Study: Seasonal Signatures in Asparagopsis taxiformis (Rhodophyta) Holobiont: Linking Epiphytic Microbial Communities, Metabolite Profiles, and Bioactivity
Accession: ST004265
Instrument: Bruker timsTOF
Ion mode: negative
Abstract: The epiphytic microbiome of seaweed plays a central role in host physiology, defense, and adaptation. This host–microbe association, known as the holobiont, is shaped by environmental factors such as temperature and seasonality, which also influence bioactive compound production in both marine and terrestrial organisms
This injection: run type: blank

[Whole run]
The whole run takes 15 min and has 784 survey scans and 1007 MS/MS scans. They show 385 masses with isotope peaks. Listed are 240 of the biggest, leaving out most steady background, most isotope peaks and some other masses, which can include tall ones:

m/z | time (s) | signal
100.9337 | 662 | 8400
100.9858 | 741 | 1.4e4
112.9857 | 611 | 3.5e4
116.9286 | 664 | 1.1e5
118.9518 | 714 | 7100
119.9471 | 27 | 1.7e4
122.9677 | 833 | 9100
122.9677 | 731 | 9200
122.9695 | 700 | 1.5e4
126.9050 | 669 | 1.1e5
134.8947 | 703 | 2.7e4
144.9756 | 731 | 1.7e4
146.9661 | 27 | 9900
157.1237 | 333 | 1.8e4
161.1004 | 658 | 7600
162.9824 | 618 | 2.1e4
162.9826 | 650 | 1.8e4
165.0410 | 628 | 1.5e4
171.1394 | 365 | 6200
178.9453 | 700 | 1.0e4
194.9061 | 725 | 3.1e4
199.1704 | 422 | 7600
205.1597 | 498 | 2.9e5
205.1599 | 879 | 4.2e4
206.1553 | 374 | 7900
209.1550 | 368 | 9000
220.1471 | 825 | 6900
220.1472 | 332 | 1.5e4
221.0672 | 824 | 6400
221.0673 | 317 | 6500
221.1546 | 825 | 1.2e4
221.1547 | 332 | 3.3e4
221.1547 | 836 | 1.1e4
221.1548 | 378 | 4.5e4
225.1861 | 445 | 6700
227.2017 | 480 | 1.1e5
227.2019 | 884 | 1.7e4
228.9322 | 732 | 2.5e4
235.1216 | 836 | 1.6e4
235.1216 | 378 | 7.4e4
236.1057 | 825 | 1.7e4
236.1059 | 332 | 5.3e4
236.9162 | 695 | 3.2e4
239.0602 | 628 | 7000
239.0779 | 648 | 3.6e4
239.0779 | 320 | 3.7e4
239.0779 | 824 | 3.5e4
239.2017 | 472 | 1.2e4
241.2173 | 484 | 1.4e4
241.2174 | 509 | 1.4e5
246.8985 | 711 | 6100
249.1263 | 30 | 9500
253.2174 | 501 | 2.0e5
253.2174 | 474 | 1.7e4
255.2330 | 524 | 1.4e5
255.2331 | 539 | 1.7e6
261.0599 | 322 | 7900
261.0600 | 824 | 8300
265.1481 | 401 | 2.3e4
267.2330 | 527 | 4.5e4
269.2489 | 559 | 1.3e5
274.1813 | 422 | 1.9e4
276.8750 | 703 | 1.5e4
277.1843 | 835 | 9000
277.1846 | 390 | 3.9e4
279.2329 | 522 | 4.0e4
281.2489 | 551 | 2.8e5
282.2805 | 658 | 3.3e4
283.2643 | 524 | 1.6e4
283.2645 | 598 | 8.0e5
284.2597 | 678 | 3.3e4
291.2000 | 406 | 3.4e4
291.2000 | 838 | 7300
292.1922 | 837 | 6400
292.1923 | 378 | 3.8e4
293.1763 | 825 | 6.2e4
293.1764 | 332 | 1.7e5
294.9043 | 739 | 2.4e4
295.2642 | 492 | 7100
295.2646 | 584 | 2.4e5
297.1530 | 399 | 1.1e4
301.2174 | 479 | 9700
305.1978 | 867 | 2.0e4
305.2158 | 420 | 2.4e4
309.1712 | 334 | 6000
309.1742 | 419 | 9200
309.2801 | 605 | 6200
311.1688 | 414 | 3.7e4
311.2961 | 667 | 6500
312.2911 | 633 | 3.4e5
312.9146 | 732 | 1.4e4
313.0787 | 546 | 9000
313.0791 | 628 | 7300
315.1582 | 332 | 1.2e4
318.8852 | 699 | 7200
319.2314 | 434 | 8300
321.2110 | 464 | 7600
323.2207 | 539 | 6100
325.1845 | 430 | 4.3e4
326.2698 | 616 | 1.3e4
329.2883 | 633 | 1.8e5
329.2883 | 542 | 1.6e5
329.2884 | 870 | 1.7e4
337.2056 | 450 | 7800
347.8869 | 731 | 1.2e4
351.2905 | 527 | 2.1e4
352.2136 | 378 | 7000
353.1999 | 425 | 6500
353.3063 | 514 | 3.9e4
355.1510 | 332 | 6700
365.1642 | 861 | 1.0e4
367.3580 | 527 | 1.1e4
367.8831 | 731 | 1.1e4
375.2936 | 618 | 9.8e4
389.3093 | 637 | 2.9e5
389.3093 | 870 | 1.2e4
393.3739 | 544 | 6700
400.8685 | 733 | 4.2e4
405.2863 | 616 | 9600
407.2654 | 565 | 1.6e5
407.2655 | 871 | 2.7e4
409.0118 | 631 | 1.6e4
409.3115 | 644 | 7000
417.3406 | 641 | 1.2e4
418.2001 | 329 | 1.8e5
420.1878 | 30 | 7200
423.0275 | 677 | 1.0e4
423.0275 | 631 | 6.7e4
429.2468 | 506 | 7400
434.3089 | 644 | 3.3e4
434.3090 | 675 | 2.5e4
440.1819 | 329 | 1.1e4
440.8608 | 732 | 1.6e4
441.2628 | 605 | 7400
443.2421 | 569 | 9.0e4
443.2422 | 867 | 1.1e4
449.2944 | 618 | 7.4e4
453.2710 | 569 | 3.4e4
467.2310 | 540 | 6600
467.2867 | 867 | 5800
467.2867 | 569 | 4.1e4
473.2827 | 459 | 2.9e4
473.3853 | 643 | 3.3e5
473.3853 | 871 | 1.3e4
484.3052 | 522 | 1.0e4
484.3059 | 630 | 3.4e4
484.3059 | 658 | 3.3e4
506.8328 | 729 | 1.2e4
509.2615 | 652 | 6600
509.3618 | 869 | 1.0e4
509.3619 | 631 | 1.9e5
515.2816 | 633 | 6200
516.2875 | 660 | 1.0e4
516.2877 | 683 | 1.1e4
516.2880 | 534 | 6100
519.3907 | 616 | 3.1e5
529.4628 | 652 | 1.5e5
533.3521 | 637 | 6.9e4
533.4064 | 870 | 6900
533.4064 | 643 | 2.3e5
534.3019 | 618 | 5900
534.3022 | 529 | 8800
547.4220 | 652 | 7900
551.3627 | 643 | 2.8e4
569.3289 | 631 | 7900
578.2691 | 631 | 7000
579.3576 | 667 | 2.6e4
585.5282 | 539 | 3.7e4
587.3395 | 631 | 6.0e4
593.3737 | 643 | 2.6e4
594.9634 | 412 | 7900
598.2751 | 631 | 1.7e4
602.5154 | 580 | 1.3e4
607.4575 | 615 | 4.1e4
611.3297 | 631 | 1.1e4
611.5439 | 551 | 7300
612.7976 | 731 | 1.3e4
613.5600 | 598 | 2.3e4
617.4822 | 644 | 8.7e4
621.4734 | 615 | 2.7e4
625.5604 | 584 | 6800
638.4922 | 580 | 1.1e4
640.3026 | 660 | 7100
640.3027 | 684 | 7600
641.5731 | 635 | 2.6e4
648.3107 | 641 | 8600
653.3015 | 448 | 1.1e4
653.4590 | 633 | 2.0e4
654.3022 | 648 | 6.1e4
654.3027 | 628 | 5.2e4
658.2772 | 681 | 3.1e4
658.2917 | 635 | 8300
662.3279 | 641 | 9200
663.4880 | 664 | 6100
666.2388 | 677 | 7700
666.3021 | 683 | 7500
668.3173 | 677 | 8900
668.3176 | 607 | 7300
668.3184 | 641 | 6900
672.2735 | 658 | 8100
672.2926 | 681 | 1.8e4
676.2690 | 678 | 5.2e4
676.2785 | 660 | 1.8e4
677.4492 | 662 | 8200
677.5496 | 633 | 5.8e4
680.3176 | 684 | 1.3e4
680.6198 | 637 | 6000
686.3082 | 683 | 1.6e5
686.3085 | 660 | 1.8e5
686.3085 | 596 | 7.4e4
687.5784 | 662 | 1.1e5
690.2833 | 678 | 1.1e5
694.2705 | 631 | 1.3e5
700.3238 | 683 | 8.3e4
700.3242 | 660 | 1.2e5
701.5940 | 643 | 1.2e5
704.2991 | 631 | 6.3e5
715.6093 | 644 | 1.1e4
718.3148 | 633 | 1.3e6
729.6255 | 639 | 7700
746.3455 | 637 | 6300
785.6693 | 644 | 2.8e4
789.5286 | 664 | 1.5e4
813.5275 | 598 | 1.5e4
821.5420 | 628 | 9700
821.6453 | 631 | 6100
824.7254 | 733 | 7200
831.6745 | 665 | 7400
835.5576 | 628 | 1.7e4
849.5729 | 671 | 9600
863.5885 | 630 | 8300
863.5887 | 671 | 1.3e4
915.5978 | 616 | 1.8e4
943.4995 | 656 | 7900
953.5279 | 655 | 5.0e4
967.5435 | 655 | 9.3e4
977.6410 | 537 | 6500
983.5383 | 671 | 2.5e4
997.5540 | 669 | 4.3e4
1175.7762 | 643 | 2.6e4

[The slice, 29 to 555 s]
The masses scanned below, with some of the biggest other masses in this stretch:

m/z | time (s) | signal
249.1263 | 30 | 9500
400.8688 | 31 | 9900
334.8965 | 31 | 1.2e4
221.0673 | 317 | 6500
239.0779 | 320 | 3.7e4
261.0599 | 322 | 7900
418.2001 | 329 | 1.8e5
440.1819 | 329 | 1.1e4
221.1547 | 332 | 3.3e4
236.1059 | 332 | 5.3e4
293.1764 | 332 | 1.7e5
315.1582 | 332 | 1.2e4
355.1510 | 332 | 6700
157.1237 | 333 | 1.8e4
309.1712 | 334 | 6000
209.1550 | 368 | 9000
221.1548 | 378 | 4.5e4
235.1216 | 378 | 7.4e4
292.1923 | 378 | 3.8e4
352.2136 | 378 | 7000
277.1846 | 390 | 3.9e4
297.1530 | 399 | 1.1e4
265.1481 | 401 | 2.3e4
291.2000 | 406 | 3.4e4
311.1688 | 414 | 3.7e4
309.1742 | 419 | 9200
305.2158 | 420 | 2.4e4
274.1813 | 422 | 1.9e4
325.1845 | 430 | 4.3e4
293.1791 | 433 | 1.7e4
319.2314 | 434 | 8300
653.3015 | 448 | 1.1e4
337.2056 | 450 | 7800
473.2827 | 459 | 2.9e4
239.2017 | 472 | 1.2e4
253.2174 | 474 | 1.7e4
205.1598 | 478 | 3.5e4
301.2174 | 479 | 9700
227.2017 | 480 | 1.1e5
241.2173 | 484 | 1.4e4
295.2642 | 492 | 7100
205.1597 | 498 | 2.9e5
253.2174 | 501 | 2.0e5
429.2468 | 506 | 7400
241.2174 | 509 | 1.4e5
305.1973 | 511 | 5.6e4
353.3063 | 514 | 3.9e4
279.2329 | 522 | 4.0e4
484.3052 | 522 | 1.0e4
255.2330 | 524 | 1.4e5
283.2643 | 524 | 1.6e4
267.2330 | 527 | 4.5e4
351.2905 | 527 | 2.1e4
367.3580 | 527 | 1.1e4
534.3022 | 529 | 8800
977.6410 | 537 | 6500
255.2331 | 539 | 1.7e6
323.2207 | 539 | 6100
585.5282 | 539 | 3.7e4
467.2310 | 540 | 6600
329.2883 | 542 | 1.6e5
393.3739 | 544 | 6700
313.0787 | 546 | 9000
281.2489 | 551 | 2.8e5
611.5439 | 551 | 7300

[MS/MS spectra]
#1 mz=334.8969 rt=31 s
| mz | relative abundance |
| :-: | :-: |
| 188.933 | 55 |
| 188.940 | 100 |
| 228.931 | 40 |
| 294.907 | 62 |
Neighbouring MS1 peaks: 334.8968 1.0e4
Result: Reads as inorganic or metal-containing ion. (p = 0.80)

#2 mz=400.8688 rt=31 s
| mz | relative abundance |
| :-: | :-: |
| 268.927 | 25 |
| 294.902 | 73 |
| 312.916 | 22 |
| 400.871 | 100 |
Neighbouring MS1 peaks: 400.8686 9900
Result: Reads as inorganic or metal-containing ion. This scan alone may not settle the call. (p = 0.78)

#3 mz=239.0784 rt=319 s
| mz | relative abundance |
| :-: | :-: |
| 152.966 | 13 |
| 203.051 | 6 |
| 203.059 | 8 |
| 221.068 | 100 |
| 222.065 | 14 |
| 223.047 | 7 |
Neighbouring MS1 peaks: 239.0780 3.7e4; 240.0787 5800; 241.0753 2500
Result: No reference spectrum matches. Ranked ion formulas (unconfirmed): C9H11N4O4- 0.63. If right, neutral C9H12N4O4, [M-H]-. Assuming C9H11N4O4-: fragment formulas: 223.047 C8H7N4O4-, 221.068 C9H9N4O3-, 203.059 C9H7N4O2-. Mass differences fit H2O to 221.068.

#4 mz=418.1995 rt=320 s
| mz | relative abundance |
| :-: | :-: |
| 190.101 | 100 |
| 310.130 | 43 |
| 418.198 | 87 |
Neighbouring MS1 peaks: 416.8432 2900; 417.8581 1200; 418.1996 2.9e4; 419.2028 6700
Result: C22H24N7O2-; most likely C22H25N7O2 as [M-H]-. No structure assigned. This scan alone may not settle the call. (p = 0.71).
Annotated peaks:
  190.101 C12H14O2-•
  310.130 C16H16N5O2- loss of C6H8N2
  418.198 C22H24N7O2- precursor
Possible structures for C22H25N7O2 [M-H]- (probability):
  28% Cn1cc(-c2[nH]c3cc(NC(=O)C(N)C4CCCCC4)cc4c3c2C=NNC4=O)cn1
  72% none of these

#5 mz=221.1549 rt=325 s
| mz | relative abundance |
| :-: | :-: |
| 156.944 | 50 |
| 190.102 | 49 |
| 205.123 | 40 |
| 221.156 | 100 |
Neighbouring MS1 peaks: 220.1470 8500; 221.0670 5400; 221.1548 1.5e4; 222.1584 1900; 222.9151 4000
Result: Ion formula C14H21O2-; adduct and structure open. This scan alone may not settle the call.

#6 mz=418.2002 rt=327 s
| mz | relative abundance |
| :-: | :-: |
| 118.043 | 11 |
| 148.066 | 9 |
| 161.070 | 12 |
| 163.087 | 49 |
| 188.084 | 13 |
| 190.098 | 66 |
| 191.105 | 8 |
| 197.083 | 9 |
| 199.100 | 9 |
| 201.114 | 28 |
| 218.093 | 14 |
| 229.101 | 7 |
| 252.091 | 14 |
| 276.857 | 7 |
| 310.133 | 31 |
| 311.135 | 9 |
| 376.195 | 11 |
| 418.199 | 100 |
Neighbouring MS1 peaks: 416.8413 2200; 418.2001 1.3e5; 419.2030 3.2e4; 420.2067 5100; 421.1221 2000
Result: Tentative composition C22H24N7O2-. (p = 0.83).
Annotated peaks:
  118.043 C8H6O-•
  161.070 C7H7N5-•
  163.087 C9H11N2O-
  188.084 C12H12O2-•
  190.098 C10H12N3O-
  191.105 C8H11N6-
  197.083 C11H9N4-
  199.100 C11H11N4-
  201.114 C11H13N4-
  218.093 C11H12N3O2-
  252.091 C15H12N2O2-•
  418.199 C22H24N7O2- precursor

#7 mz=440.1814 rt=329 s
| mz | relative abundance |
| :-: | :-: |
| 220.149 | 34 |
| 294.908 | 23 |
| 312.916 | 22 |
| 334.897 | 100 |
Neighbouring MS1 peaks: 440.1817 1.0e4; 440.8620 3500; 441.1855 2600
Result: Elutes with scan 4, and the two masses fit one molecule, C22H25N7O2, as [M-H]- there and [M+Na-2H]- here. So this ion is probably C22H23N7NaO2-.

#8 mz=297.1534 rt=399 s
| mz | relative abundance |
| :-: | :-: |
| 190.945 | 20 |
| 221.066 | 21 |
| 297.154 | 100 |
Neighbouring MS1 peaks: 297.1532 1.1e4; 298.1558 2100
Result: Tentative composition C16H25O3S-. This scan alone may not settle the call.

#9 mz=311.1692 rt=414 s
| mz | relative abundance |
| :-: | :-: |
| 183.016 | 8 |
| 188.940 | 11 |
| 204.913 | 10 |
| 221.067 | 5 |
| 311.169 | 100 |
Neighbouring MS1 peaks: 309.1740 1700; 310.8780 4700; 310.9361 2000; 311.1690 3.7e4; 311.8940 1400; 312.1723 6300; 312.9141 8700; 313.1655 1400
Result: Ion formula C17H27O3S-; adduct and structure open. This scan alone may not settle the call.

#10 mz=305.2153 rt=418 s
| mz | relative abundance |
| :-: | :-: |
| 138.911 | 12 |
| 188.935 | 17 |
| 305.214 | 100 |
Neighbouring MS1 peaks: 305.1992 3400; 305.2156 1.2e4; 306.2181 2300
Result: Tentative composition C16H33O3S-. This ion alone may not settle the call.

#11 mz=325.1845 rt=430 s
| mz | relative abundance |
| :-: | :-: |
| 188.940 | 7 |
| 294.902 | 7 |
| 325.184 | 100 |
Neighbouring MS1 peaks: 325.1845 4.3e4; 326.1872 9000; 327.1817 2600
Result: Tentative composition C18H29O3S-. This scan alone may not settle the call.

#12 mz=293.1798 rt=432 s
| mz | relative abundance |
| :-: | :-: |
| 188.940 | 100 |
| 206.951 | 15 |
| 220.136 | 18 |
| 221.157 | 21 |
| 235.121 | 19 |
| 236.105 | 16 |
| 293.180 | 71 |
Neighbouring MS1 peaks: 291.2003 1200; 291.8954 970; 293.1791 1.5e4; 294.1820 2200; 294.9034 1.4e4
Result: Ion formula C14H29O4S-; adduct and structure open. This scan alone may not settle the call. Some main peaks are unassigned, so the spectrum may be mixed.

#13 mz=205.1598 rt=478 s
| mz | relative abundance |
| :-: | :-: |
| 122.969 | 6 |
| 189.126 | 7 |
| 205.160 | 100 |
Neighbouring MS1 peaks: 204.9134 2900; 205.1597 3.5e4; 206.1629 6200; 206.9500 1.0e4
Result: Ion formula C14H21O-; adduct and structure open. This scan alone may not settle the call.

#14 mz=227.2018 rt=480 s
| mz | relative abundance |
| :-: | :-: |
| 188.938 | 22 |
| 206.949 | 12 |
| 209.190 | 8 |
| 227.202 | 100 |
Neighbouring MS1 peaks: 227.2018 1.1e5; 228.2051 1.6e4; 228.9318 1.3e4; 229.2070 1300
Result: Ion formula C14H27O2-; adduct and structure open.

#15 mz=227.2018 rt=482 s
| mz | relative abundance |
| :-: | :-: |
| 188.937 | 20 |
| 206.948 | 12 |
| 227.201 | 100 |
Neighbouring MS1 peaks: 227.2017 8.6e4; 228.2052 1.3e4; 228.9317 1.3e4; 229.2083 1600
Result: Tentative composition C14H27O2-.

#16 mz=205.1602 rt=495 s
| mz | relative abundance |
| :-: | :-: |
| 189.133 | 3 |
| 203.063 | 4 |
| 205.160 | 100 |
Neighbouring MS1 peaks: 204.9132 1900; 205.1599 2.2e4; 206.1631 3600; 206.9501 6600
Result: Ion formula C14H21O-; adduct and structure open. This scan alone may not settle the call.

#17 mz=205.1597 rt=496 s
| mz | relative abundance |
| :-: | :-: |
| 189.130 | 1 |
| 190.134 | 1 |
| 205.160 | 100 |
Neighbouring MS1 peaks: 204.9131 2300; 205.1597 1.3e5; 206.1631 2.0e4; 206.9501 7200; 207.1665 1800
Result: Ion formula C14H21O-; adduct and structure open. This scan alone may not settle the call.

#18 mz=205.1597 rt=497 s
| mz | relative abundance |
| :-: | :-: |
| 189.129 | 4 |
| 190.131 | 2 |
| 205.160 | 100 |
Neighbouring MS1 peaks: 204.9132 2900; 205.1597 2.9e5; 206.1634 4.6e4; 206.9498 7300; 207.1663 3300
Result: [M-H]- of C14H22O; best candidate, uncertain: 2,4-di-tert-Butylphenol, CC(C)(C)c1ccc(O)c(C(C)(C)C)c1. (p = 0.54). Likely class: Benzene and substituted derivatives.
Annotated peaks:
  189.129 C13H17O- loss of CH4
  205.160 C14H21O- precursor
Possible structures for C14H22O [M-H]- (probability):
  54% 2,4-di-tert-Butylphenol, CC(C)(C)c1ccc(O)c(C(C)(C)C)c1
  9% 2,6-Di-tert-butylphenol, CC(C)(C)c1cccc(C(C)(C)C)c1O
  6% 2,5-Di-tert-butylphenol, CC(C)(C)c1ccc(C(C)(C)C)c(O)c1
  31% none of these

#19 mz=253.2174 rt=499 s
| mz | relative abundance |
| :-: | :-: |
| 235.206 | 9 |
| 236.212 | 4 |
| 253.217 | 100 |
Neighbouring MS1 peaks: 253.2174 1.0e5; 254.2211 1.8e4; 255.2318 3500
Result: Ion formula C16H29O2-; adduct and structure open.

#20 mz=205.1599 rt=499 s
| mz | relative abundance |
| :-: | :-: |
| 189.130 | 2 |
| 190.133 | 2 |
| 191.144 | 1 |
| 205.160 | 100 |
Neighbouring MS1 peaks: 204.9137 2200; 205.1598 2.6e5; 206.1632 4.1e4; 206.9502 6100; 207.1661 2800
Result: Ion formula C14H21O-; adduct and structure open. This scan alone may not settle the call.

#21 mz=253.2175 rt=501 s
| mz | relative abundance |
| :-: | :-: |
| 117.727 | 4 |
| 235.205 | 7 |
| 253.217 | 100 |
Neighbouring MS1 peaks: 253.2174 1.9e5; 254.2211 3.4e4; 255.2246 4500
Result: Ion formula C16H29O2-; adduct and structure open. This scan alone may not settle the call.

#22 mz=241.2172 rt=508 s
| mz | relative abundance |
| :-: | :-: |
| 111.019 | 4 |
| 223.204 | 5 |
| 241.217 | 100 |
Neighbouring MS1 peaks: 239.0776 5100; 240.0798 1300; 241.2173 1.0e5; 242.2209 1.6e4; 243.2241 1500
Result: Ion formula C15H29O2-; adduct and structure open. This scan alone may not settle the call.

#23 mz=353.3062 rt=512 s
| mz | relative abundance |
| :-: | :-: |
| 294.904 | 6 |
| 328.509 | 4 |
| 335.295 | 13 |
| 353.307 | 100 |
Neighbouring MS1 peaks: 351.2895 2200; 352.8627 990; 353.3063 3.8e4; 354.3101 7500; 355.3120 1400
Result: Ion formula C22H41O3-; adduct and structure open. (p = 0.98).
Annotated peaks:
  335.295 C22H39O2- loss of H2O
  353.307 C22H41O3- precursor

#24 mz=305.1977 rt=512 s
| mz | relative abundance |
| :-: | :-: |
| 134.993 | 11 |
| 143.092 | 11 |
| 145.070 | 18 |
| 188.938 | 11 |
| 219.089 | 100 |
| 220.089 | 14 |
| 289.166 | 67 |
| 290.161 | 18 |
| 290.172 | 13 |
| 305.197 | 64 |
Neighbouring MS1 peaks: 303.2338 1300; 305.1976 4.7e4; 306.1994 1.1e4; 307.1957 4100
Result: Tentative composition C15H29O6-. This scan alone may not settle the call.

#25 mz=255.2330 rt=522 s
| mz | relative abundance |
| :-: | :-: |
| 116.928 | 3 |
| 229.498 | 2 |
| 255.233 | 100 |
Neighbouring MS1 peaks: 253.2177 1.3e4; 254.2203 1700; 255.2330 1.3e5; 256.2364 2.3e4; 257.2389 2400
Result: Ion formula C16H31O2-; adduct and structure open. This scan alone may not settle the call.

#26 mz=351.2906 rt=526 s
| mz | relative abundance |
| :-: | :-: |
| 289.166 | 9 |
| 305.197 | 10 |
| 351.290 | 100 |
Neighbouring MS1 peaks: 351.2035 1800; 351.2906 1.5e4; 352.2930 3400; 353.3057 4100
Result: Tentative composition C22H39O3-. This scan alone may not settle the call.

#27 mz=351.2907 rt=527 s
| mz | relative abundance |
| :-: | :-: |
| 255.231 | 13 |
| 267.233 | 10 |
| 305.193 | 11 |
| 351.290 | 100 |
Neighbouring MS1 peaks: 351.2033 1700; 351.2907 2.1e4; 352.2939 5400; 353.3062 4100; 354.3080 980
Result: Ion formula C22H39O3-; adduct and structure open. This scan alone may not settle the call.

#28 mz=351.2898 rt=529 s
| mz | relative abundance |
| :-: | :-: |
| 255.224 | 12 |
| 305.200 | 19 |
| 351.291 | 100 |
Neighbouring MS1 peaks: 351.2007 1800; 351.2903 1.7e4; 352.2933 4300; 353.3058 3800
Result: Ion formula C22H39O3-; adduct and structure open. This scan alone may not settle the call.

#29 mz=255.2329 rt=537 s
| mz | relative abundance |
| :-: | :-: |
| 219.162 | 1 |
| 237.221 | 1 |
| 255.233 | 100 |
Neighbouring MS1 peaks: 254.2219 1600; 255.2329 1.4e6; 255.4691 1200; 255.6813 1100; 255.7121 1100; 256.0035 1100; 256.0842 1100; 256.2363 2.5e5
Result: Ion formula C16H31O2-; adduct and structure open. This scan alone may not settle the call.

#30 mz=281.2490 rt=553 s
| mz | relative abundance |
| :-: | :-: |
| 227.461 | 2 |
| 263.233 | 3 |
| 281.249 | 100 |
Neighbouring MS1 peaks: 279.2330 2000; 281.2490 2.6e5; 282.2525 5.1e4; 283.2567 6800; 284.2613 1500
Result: Ion formula C18H33O2-; adduct and structure open. This scan alone may not settle the call.

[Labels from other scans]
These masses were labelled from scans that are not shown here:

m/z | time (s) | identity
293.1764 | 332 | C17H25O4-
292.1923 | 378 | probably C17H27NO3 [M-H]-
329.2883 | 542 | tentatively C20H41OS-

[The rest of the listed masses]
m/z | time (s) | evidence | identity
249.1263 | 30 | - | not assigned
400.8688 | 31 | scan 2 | probably an inorganic or metal-containing ion
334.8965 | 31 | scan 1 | probably an inorganic or metal-containing ion
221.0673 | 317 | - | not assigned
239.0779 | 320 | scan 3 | not assigned
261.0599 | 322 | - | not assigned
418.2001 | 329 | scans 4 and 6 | probably C22H25N7O2 [M-H]-
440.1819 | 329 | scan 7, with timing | probably [M+Na-2H]- of the molecule that gives 418.2001 (C22H25N7O2)
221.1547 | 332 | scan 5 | probably C14H21O2-
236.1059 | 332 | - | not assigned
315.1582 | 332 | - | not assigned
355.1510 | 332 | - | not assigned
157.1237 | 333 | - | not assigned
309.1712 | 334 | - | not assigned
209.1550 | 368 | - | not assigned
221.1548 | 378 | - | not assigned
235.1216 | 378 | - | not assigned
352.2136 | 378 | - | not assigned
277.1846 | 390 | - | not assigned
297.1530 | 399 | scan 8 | tentatively C16H25O3S-
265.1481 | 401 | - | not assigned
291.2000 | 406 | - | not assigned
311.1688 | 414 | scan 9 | probably C17H27O3S-
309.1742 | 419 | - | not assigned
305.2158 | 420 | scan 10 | tentatively C16H33O3S-
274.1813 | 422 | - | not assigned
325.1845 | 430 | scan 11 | tentatively C18H29O3S-
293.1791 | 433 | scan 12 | probably C14H29O4S- (the spectrum may be mixed)
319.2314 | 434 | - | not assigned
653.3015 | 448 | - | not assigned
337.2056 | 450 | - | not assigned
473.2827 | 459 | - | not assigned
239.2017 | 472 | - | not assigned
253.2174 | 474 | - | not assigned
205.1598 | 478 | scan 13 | probably C14H21O-
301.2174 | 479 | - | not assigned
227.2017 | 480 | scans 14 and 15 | probably C14H27O2-
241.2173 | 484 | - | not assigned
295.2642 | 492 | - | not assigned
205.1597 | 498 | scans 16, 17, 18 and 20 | tentatively 2,4-di-tert-Butylphenol, C14H22O [M-H]-, usually a lab contaminant
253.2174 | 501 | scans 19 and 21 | probably C16H29O2-
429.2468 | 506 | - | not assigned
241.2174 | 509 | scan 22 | probably C15H29O2-
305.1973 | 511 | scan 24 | tentatively C15H29O6-
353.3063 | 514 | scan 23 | C22H41O3-
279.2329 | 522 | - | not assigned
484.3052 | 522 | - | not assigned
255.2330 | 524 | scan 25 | probably C16H31O2-
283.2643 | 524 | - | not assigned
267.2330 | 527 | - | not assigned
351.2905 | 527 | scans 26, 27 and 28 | tentatively C22H39O3-
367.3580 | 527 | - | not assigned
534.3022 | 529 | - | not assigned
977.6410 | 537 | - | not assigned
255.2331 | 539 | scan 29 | probably C16H31O2-
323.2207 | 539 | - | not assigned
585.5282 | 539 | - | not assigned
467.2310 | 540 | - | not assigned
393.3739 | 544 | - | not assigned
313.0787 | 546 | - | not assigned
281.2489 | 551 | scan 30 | probably C18H33O2-
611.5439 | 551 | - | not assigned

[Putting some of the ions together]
- At 329 s, 2 masses probably come from one molecule, C22H25N7O2: 418.2001 [M-H]- and 440.1819 [M+Na-2H]-.